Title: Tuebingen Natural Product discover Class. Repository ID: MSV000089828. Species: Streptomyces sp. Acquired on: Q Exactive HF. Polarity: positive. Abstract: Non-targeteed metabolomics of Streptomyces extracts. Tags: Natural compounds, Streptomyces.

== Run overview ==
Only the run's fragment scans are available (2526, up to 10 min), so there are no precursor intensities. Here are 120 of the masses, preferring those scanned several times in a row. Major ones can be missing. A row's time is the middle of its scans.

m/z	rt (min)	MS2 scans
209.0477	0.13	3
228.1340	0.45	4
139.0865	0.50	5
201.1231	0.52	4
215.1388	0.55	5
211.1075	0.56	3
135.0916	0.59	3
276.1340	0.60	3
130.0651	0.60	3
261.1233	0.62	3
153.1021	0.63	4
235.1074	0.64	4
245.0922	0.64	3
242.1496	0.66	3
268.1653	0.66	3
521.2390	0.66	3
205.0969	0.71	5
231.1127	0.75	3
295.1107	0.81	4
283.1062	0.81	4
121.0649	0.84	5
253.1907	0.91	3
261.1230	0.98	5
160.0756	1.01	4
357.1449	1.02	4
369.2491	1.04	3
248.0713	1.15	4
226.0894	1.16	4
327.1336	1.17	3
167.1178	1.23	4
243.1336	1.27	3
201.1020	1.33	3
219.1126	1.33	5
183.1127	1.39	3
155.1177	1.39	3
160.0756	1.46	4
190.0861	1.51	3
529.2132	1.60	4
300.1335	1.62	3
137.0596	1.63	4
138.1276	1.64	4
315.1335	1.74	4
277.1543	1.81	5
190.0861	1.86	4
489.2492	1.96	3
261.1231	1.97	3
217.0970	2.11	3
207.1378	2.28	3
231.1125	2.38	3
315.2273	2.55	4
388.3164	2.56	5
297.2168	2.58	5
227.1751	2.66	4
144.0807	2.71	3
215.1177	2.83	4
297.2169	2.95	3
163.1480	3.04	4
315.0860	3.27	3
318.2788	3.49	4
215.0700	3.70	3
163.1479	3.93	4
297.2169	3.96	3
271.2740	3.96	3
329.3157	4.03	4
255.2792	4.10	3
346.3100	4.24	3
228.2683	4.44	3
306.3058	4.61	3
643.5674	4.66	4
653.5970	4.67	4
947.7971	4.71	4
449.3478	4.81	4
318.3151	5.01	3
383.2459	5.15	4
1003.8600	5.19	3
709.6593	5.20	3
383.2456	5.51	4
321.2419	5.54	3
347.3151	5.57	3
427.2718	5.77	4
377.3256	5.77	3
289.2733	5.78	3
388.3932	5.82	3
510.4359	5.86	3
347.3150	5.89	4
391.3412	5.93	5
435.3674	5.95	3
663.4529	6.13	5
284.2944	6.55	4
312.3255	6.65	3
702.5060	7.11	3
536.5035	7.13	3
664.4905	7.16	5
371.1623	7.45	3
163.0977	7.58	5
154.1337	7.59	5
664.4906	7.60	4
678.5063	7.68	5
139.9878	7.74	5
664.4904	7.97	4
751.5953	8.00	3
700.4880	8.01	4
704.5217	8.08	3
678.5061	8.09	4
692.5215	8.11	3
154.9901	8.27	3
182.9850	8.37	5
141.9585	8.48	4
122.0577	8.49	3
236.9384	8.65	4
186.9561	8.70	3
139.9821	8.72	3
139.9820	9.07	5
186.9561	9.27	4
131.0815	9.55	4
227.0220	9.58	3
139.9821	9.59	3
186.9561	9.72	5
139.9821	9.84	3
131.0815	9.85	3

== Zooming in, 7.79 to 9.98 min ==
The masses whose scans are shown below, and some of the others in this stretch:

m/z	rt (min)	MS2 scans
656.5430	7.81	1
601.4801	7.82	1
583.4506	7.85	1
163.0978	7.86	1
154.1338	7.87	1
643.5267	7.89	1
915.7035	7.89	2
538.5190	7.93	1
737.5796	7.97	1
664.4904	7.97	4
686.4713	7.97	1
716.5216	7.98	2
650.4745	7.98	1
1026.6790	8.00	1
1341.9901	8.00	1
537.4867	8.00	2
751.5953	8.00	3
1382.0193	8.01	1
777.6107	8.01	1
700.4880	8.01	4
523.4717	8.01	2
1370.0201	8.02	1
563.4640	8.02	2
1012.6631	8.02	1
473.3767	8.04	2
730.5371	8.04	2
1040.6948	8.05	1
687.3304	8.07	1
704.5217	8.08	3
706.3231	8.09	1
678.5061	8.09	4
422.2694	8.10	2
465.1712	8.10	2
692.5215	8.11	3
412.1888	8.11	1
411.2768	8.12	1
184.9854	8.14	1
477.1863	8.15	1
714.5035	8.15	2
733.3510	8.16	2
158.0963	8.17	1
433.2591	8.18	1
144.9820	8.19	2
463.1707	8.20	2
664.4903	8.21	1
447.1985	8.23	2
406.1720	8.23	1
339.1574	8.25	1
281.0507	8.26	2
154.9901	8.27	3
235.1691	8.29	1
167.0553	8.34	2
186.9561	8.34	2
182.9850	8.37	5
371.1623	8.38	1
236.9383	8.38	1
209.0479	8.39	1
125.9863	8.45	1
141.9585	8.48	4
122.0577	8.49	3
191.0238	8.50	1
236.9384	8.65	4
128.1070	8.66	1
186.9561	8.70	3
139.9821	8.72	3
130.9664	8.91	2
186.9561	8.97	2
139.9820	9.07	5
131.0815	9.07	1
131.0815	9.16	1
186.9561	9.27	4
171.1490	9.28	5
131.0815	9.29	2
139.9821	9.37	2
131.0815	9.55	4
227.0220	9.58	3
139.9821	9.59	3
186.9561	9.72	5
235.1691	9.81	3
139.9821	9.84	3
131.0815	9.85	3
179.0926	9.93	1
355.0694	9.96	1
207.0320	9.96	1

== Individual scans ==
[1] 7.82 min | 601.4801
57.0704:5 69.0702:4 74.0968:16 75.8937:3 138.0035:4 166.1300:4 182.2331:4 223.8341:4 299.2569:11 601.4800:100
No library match. No formula scored well. By mass alone: 74.0968 C4H12N+, 69.0702 C5H9+.

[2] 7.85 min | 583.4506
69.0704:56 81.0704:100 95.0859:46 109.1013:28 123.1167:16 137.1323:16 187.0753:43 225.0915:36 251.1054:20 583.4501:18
The ion is C41H59O2+. Class: Prenol lipids.
Peaks: 583.4501 = C41H59O2+ precursor; 225.0915 = C15H13O2+; 187.0753 = C12H11O2+; 137.1323 = C10H17+; 123.1167 = C9H15+; 109.1013 = C8H13+; 95.0859 = C7H11+; 81.0704 = C6H9+; 69.0704 = C5H9+

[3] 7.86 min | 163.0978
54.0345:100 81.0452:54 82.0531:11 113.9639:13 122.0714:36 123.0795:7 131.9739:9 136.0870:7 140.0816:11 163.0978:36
The ion is C8H11N4+.
Peaks: 163.0978 = C8H11N4+ precursor; 136.0870 = C7H10N3+ (HCN lost); 122.0714 = C6H8N3+ (C2H3N lost); 81.0452 = C4H5N2+ (C4H6N2 lost); 54.0345 = C3H4N+

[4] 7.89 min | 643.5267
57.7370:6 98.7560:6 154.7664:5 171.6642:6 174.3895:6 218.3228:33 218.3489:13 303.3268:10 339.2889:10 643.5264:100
Best ion formula, uncertain: C39H72NaO5+. This scan alone may not settle the call.

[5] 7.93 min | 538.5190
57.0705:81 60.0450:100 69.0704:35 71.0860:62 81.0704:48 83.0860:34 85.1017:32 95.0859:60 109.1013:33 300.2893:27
C34H68NO3+; most likely C34H67NO3 as [M+H]+. No structure assigned.
Peaks: 300.2893 = C18H38NO2+; 109.1013 = C8H13+; 95.0859 = C7H11+; 85.1017 = C6H13+; 83.0860 = C6H11+; 81.0704 = C6H9+; 71.0860 = C5H11+; 69.0704 = C5H9+; 60.0450 = C2H6NO+; 57.0705 = C4H9+
Possible structures for C34H67NO3 [M+H]+ (probability): 2-(hexadecanoylamino)ethyl hexadecanoate, CCCCCCCCCCCCCCCC(=O)NCCOC(=O)CCCCCCCCCCCCCCC 0.10; not listed 0.90

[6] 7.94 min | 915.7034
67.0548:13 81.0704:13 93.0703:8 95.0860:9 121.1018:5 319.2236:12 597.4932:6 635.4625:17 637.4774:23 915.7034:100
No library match. No formula scored well. By mass alone: 95.0860 C7H11+, 93.0703 C7H9+.

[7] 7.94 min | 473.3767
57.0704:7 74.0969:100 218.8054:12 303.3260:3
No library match. Tentative formulas, best first: C26H53N2O3S+ 0.26. By mass alone: 74.0969 C4H12N+, 57.0704 C4H9+.

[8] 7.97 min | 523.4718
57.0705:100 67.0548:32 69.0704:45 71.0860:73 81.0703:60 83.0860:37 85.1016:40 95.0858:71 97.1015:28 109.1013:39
The ion is C33H63O4+. Class: Glycerolipids.
Peaks: 109.1013 = C8H13+; 97.1015 = C7H13+; 95.0858 = C7H11+; 85.1016 = C6H13+; 83.0860 = C6H11+; 81.0703 = C6H9+; 71.0860 = C5H11+; 69.0704 = C5H9+; 67.0548 = C5H7+; 57.0705 = C4H9+

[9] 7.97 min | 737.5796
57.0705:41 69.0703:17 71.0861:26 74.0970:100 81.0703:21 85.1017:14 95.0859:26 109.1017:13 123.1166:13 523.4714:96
A weak lead: PE 34:0, C39H78NO8P, [M+NH4]+.
Peaks: 523.4714 = C33H63O4+; 123.1166 = C9H15+; 109.1017 = C8H13+; 95.0859 = C7H11+; 85.1017 = C6H13+; 81.0703 = C6H9+; 74.0970 = C4H12N+; 71.0861 = C5H11+; 69.0703 = C5H9+; 57.0705 = C4H9+

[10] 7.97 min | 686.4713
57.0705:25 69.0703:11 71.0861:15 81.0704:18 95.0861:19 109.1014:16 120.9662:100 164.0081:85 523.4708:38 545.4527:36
The ion is C35H70NNaO8P+.
Peaks: 164.0081 = C2H8NNaO4P+; 109.1014 = C8H13+; 95.0861 = C7H11+; 81.0704 = C6H9+; 71.0861 = C5H11+; 69.0703 = C5H9+; 57.0705 = C4H9+

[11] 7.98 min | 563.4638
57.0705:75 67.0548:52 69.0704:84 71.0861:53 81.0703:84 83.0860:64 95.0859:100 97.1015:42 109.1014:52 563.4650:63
Best ion formula, uncertain: C35H63O5+.
Peaks: 563.4650 = C35H63O5+ precursor; 109.1014 = C8H13+; 97.1015 = C7H13+; 95.0859 = C7H11+; 83.0860 = C6H11+; 81.0703 = C6H9+; 71.0861 = C5H11+; 69.0704 = C5H9+; 67.0548 = C5H7+; 57.0705 = C4H9+

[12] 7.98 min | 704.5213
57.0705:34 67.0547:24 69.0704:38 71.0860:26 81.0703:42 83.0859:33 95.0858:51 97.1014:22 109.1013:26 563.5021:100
PE 33:1, C38H74NO8P, [M+H]+; phosphatidylethanolamine by its class-specific fragments.
Peaks: 563.5021 = C36H67O4+; 109.1013 = C8H13+; 97.1014 = C7H13+; 95.0858 = C7H11+; 83.0859 = C6H11+; 81.0703 = C6H9+; 71.0860 = C5H11+; 69.0704 = C5H9+; 67.0547 = C5H7+; 57.0705 = C4H9+

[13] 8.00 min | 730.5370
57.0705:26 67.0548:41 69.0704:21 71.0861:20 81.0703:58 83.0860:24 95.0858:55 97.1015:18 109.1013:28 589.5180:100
phosphatidylethanolamine; PE 35:2; C40H76NO8P; [M+H]+.
Peaks: 589.5180 = C38H69O4+; 109.1013 = C8H13+; 97.1015 = C7H13+; 95.0858 = C7H11+; 83.0860 = C6H11+; 81.0703 = C6H9+; 71.0861 = C5H11+; 69.0704 = C5H9+; 67.0548 = C5H7+; 57.0705 = C4H9+

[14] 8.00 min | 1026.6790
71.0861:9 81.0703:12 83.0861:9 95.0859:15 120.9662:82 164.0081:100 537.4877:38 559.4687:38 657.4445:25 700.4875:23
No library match. No formula scored well. By mass alone: 95.0859 C7H11+, 81.0703 C6H9+.

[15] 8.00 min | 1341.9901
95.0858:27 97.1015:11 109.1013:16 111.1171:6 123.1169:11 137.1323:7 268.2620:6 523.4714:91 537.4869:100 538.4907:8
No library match. No formula scored well. By mass alone: 137.1323 C10H17+, 123.1169 C9H15+, 111.1171 C8H15+, 109.1013 C8H13+, 97.1015 C7H13+, 95.0858 C7H11+.

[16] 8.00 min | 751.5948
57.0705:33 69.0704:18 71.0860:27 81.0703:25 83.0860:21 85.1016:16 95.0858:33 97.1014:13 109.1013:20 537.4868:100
[M+NH4]+ of C40H80NO8P; a weak lead is CCCCCCCCCCCCCCCCCC(=O)OCC(COP(=O)(O)OCN)OC(=O)CCCCCCCCCCCCCCCCC or something close to it.
Peaks: 537.4868 = C34H65O4+; 109.1013 = C8H13+; 97.1014 = C7H13+; 95.0858 = C7H11+; 85.1016 = C6H13+; 83.0860 = C6H11+; 81.0703 = C6H9+; 71.0860 = C5H11+; 69.0704 = C5H9+; 57.0705 = C4H9+

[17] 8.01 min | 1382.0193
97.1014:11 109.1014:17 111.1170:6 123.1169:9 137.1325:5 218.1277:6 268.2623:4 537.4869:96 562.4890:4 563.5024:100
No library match. No formula scored well. By mass alone: 123.1169 C9H15+, 111.1170 C8H15+, 109.1014 C8H13+, 97.1014 C7H13+.

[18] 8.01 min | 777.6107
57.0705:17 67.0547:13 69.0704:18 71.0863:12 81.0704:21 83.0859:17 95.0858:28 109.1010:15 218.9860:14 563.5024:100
Likely the lipid PE 37:1 (C42H82NO8P, [M+NH4]+).
Peaks: 563.5024 = C36H67O4+; 109.1010 = C8H13+; 95.0858 = C7H11+; 83.0859 = C6H11+; 81.0704 = C6H9+; 71.0863 = C5H11+; 69.0704 = C5H9+; 67.0547 = C5H7+; 57.0705 = C4H9+

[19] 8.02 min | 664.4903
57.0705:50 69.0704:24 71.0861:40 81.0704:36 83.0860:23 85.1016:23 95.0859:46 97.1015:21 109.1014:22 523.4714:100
Lipid: PE 30:0 (C35H70NO8P, [M+H]+).
Peaks: 523.4714 = C33H63O4+; 109.1014 = C8H13+; 97.1015 = C7H13+; 95.0859 = C7H11+; 85.1016 = C6H13+; 83.0860 = C6H11+; 81.0704 = C6H9+; 71.0861 = C5H11+; 69.0704 = C5H9+; 57.0705 = C4H9+

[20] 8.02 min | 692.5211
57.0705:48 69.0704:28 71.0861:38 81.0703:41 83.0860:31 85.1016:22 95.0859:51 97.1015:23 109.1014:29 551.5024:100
Lipid: PE 32:0 (C37H74NO8P, [M+H]+).
Peaks: 551.5024 = C35H67O4+; 109.1014 = C8H13+; 97.1015 = C7H13+; 95.0859 = C7H11+; 85.1016 = C6H13+; 83.0860 = C6H11+; 81.0703 = C6H9+; 71.0861 = C5H11+; 69.0704 = C5H9+; 57.0705 = C4H9+

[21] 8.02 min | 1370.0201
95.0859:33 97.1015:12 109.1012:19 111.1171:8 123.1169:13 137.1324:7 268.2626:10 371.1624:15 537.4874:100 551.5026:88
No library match. No formula scored well. By mass alone: 137.1324 C10H17+, 123.1169 C9H15+, 111.1171 C8H15+, 109.1012 C8H13+, 97.1015 C7H13+, 95.0859 C7H11+.

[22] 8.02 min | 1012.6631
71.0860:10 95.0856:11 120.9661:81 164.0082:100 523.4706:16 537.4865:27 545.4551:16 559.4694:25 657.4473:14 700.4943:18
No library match. No formula scored well. By mass alone: 95.0856 C7H11+, 71.0860 C5H11+.

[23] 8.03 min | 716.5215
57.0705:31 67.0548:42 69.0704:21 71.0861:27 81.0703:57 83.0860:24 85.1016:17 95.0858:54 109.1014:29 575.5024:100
PE 34:2, C39H74NO8P, [M+H]+; phosphatidylethanolamine by its class-specific fragments.
Peaks: 575.5024 = C37H67O4+; 109.1014 = C8H13+; 95.0858 = C7H11+; 85.1016 = C6H13+; 83.0860 = C6H11+; 81.0703 = C6H9+; 71.0861 = C5H11+; 69.0704 = C5H9+; 67.0548 = C5H7+; 57.0705 = C4H9+

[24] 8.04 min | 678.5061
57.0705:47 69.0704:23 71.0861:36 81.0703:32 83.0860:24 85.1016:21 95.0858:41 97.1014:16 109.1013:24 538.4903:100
The ion is C36H73NO8P+.
Peaks: 109.1013 = C8H13+; 97.1014 = C7H13+; 95.0858 = C7H11+; 85.1016 = C6H13+; 83.0860 = C6H11+; 81.0703 = C6H9+; 71.0861 = C5H11+; 69.0704 = C5H9+; 57.0705 = C4H9+

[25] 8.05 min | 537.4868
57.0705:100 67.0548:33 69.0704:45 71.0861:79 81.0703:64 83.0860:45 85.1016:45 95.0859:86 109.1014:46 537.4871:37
Best ion formula, uncertain: C34H65O4+.
Peaks: 537.4871 = C34H65O4+ precursor; 109.1014 = C8H13+; 95.0859 = C7H11+; 85.1016 = C6H13+; 83.0860 = C6H11+; 81.0703 = C6H9+; 71.0861 = C5H11+; 69.0704 = C5H9+; 67.0548 = C5H7+; 57.0705 = C4H9+

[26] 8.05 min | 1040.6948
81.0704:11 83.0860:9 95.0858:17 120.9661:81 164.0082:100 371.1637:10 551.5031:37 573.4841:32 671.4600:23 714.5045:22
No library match. No formula scored well. By mass alone: 95.0858 C7H11+, 83.0860 C6H11+, 81.0704 C6H9+.

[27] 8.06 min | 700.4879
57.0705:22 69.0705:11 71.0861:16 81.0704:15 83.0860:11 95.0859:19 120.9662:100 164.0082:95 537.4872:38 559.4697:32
The ion is C36H72NNaO8P+.
Peaks: 559.4697 = C34H64NaO4+; 164.0082 = C2H8NNaO4P+; 95.0859 = C7H11+; 83.0860 = C6H11+; 81.0704 = C6H9+; 71.0861 = C5H11+; 69.0705 = C5H9+; 57.0705 = C4H9+

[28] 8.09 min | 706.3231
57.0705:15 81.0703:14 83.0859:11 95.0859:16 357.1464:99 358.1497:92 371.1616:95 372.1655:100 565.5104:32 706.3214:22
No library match. Tentative formulas, best first: C30H53NNaO16+ 0.18. By mass alone: 95.0859 C7H11+, 83.0859 C6H11+, 81.0703 C6H9+.

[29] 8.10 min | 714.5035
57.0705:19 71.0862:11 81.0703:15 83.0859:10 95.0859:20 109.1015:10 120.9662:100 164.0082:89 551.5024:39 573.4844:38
Appears at about the same time as scan 20, and together they fit one molecule, C37H74NO8P, as [M+H]+ there and [M+Na]+ here. So this ion is probably C37H74NNaO8P+.
Peaks: 573.4844 = C35H66NaO4+; 164.0082 = C2H8NNaO4P+; 109.1015 = C8H13+; 95.0859 = C7H11+; 83.0859 = C6H11+; 81.0703 = C6H9+; 71.0862 = C5H11+; 57.0705 = C4H9+

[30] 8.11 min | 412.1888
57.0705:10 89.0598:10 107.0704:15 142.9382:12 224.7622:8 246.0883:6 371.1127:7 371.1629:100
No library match. No formula scored well. By mass alone: 107.0704 C4H11O3+, 89.0598 C4H9O2+.

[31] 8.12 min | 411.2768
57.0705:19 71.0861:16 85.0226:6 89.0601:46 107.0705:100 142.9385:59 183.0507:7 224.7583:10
C20H43O6S+; most likely C20H42O6S as [M+H]+. No structure assigned. Class: Organic sulfuric acids and derivatives.
Peaks: 107.0705 = C4H11O3+; 89.0601 = C4H9O2+; 71.0861 = C5H11+; 57.0705 = C4H9+
Possible structures for C20H42O6S [M+H]+ (probability): 2-(2-hexadecoxyethoxy)ethyl hydrogen sulfate, CCCCCCCCCCCCCCCCOCCOCCOS(=O)(=O)O 0.39; not listed 0.61

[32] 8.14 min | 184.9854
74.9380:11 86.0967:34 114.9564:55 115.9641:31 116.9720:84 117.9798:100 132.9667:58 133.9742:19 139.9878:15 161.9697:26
Reads as inorganic or metal-containing ion.

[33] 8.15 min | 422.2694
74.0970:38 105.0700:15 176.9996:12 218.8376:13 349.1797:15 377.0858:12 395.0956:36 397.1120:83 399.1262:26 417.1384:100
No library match. No formula scored well. By mass alone: 105.0700 C8H9+.

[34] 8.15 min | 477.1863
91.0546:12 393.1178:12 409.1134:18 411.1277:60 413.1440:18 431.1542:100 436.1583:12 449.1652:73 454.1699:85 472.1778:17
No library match. No formula scored well. By mass alone: 91.0546 C7H7+.

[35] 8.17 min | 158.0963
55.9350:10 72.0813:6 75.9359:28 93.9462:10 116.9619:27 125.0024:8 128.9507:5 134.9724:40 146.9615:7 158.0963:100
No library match. No formula scored well.

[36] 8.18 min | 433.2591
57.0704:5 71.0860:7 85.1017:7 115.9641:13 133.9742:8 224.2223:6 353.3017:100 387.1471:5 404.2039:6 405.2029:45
Comes out with scan 31, and the two masses fit one molecule, C20H42O6S, as [M+H]+ there and [M+Na]+ here. So this ion is probably C20H42NaO6S+.

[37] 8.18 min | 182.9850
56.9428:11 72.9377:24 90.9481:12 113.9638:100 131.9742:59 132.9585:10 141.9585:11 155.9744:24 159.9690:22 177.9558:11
Reads as inorganic or metal-containing ion.

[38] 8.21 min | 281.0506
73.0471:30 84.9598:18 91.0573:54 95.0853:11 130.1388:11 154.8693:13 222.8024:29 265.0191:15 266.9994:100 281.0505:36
Reads as siloxane background ion.

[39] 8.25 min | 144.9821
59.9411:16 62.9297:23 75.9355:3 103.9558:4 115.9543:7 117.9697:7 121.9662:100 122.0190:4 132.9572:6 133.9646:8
Reads as inorganic or metal-containing ion.

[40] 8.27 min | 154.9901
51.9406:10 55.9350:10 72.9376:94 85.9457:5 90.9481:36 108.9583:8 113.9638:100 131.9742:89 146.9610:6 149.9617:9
Reads as inorganic or metal-containing ion.

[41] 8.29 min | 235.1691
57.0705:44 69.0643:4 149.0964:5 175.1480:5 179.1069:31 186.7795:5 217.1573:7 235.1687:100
[M+H]+ of C15H22O2; a weak lead is 3,5-Ditert-butyl-4-hydroxybenzaldehyde, CC(C)(C)c1cc(C=O)cc(C(C)(C)C)c1O or something close to it.
Peaks: 235.1687 = C15H23O2+ precursor; 179.1069 = C11H15O2+ (C4H8 lost); 175.1480 = C13H19+ (C2H4O2 lost); 149.0964 = C10H13O+ (C5H10O lost); 57.0705 = C4H9+
Possible structures for C15H22O2 [M+H]+ (probability): 3,5-Ditert-butyl-4-hydroxybenzaldehyde, CC(C)(C)c1cc(C=O)cc(C(C)(C)C)c1O 0.43; 3,5-Di-tert-butylsalicylaldehyde, CC(C)(C)c1cc(C=O)c(O)c(C(C)(C)C)c1 0.06; not listed 0.51

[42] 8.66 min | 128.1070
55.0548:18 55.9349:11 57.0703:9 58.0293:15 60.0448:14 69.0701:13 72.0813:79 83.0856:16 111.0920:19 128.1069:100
The ion is C7H14NO+.
Peaks: 128.1069 = C7H14NO+ precursor; 83.0856 = C6H11+ (CH3NO lost); 72.0813 = C4H10N+ (C3H4O lost); 69.0701 = C5H9+ (C2H5NO lost); 60.0448 = C2H6NO+ (C5H8 lost); 58.0293 = C2H4NO+ (C5H10 lost); 57.0703 = C4H9+ (C3H5NO lost); 55.0548 = C4H7+ (C3H7NO lost)

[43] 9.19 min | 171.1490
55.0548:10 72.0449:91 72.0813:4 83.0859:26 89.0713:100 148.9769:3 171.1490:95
C9H19N2O+; most likely C9H18N2O as [M+H]+. No structure assigned.
Peaks: 171.1490 = C9H19N2O+ precursor; 89.0713 = C3H9N2O+ (C6H10 lost); 83.0859 = C6H11+ (C3H8N2O lost); 72.0449 = C3H6NO+ (C6H13N lost); 55.0548 = C4H7+
Possible structures for C9H18N2O [M+H]+ (probability): 3-Cyclohexyl-1,1-dimethylurea, CN(C)C(=O)NC1CCCCC1 0.28; not listed 0.72

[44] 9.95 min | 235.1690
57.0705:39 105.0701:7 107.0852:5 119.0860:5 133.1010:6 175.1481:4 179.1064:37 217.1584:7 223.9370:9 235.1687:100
[M+H]+ of C15H22O2; a weak lead is 3,5-Ditert-butyl-4-hydroxybenzaldehyde, CC(C)(C)c1cc(C=O)cc(C(C)(C)C)c1O or something close to it.
Peaks: 235.1687 = C15H23O2+ precursor; 217.1584 = C15H21O+ (H2O lost); 179.1064 = C11H15O2+ (C4H8 lost); 175.1481 = C13H19+ (C2H4O2 lost); 133.1010 = C10H13+; 119.0860 = C9H11+; 107.0852 = C8H11+; 105.0701 = C8H9+; 57.0705 = C4H9+
Possible structures for C15H22O2 [M+H]+ (probability): 3,5-Ditert-butyl-4-hydroxybenzaldehyde, CC(C)(C)c1cc(C=O)cc(C(C)(C)C)c1O 0.42; 3,5-Di-tert-butylsalicylaldehyde, CC(C)(C)c1cc(C=O)c(O)c(C(C)(C)C)c1 0.06; not listed 0.52

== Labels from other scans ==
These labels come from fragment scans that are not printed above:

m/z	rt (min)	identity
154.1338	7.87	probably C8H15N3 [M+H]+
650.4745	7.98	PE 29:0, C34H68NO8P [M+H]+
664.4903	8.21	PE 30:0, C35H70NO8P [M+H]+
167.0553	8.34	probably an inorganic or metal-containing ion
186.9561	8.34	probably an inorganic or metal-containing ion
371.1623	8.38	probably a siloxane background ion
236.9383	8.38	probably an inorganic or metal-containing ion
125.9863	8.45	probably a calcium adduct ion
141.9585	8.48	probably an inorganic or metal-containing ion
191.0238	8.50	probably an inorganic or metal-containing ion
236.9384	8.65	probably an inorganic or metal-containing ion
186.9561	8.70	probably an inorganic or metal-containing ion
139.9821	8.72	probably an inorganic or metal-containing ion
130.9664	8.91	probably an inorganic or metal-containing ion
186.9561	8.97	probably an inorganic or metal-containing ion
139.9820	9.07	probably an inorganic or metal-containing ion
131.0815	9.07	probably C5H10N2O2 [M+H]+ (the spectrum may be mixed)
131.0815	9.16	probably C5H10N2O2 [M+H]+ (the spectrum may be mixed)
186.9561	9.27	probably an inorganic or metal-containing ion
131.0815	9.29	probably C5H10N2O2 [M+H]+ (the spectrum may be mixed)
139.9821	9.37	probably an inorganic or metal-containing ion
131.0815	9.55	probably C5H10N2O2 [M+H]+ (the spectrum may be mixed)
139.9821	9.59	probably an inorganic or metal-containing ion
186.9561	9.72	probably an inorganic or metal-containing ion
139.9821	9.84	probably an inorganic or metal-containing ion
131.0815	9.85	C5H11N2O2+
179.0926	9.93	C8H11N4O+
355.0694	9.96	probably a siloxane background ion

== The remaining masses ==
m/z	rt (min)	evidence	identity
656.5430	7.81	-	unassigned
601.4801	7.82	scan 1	unassigned
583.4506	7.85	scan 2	C41H59O2+
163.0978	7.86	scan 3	C8H11N4+
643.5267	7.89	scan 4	tentatively C39H72NaO5+
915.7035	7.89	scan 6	unassigned
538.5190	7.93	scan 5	probably C34H67NO3 [M+H]+
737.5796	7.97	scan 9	tentatively PE 34:0, C39H78NO8P [M+NH4]+
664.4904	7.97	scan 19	PE 30:0, C35H70NO8P [M+H]+
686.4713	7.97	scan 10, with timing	probably [M+Na]+ of the molecule that gives 664.4904 (PE 30:0)
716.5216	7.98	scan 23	PE 34:2, C39H74NO8P [M+H]+
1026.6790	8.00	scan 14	unassigned
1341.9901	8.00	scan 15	unassigned
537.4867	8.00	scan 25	tentatively C34H65O4+
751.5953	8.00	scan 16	tentatively CCCCCCCCCCCCCCCCCC(=O)OCC(COP(=O)(O)OCN)OC(=O)CCCCCCCCCCCCCCCCC or an isomer, C40H80NO8P [M+NH4]+
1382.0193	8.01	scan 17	unassigned
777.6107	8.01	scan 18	likely PE 37:1, C42H82NO8P [M+NH4]+
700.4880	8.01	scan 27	C36H72NNaO8P+
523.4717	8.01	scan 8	C33H63O4+
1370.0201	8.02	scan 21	unassigned
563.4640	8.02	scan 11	tentatively C35H63O5+
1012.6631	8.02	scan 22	unassigned
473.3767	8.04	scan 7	unassigned
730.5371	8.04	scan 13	PE 35:2, C40H76NO8P [M+H]+
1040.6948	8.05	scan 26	unassigned
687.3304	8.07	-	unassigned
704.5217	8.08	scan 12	PE 33:1, C38H74NO8P [M+H]+
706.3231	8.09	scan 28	unassigned
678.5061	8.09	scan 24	C36H73NO8P+
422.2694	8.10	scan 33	unassigned
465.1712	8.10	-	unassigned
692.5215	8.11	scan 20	PE 32:0, C37H74NO8P [M+H]+
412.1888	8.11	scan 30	unassigned
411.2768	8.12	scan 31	probably C20H42O6S [M+H]+
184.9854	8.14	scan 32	probably an inorganic or metal-containing ion
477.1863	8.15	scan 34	unassigned
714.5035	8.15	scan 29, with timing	probably [M+Na]+ of the molecule that gives 692.5215 (PE 32:0)
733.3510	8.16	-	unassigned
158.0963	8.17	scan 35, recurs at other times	unassigned (perhaps background, or a peak's tail)
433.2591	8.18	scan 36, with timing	probably [M+Na]+ of the molecule that gives 411.2768 (C20H42O6S)
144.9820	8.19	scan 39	probably an inorganic or metal-containing ion
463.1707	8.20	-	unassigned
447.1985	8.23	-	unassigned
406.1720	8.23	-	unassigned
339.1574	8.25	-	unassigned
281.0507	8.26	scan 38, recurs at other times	probably a siloxane background ion (perhaps background, or a peak's tail)
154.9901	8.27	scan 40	probably an inorganic or metal-containing ion
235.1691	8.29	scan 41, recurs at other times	tentatively 3,5-Ditert-butyl-4-hydroxybenzaldehyde or an isomer, C15H22O2 [M+H]+, usually a lab contaminant (perhaps background, or a peak's tail)
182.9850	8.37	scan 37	probably an inorganic or metal-containing ion
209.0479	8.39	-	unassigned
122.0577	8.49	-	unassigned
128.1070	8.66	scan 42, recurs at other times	C7H14NO+ (perhaps background, or a peak's tail)
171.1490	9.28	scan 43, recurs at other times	probably C9H18N2O [M+H]+ (perhaps background, or a peak's tail)
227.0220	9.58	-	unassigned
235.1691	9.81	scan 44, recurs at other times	tentatively 3,5-Ditert-butyl-4-hydroxybenzaldehyde or an isomer, C15H22O2 [M+H]+, usually a lab contaminant (perhaps background, or a peak's tail)
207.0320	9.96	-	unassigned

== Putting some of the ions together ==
- At 7.97 min, 2 masses probably come from one molecule, PE 30:0 (C35H70NO8P): 664.4904 [M+H]+ and 686.4713 [M+Na]+.
- At 8.11 min, 2 masses probably come from one molecule, PE 32:0 (C37H74NO8P): 692.5215 [M+H]+ and 714.5035 [M+Na]+.
- At 8.12 min, 2 masses probably come from one molecule, C20H42O6S: 411.2768 [M+H]+ and 433.2591 [M+Na]+.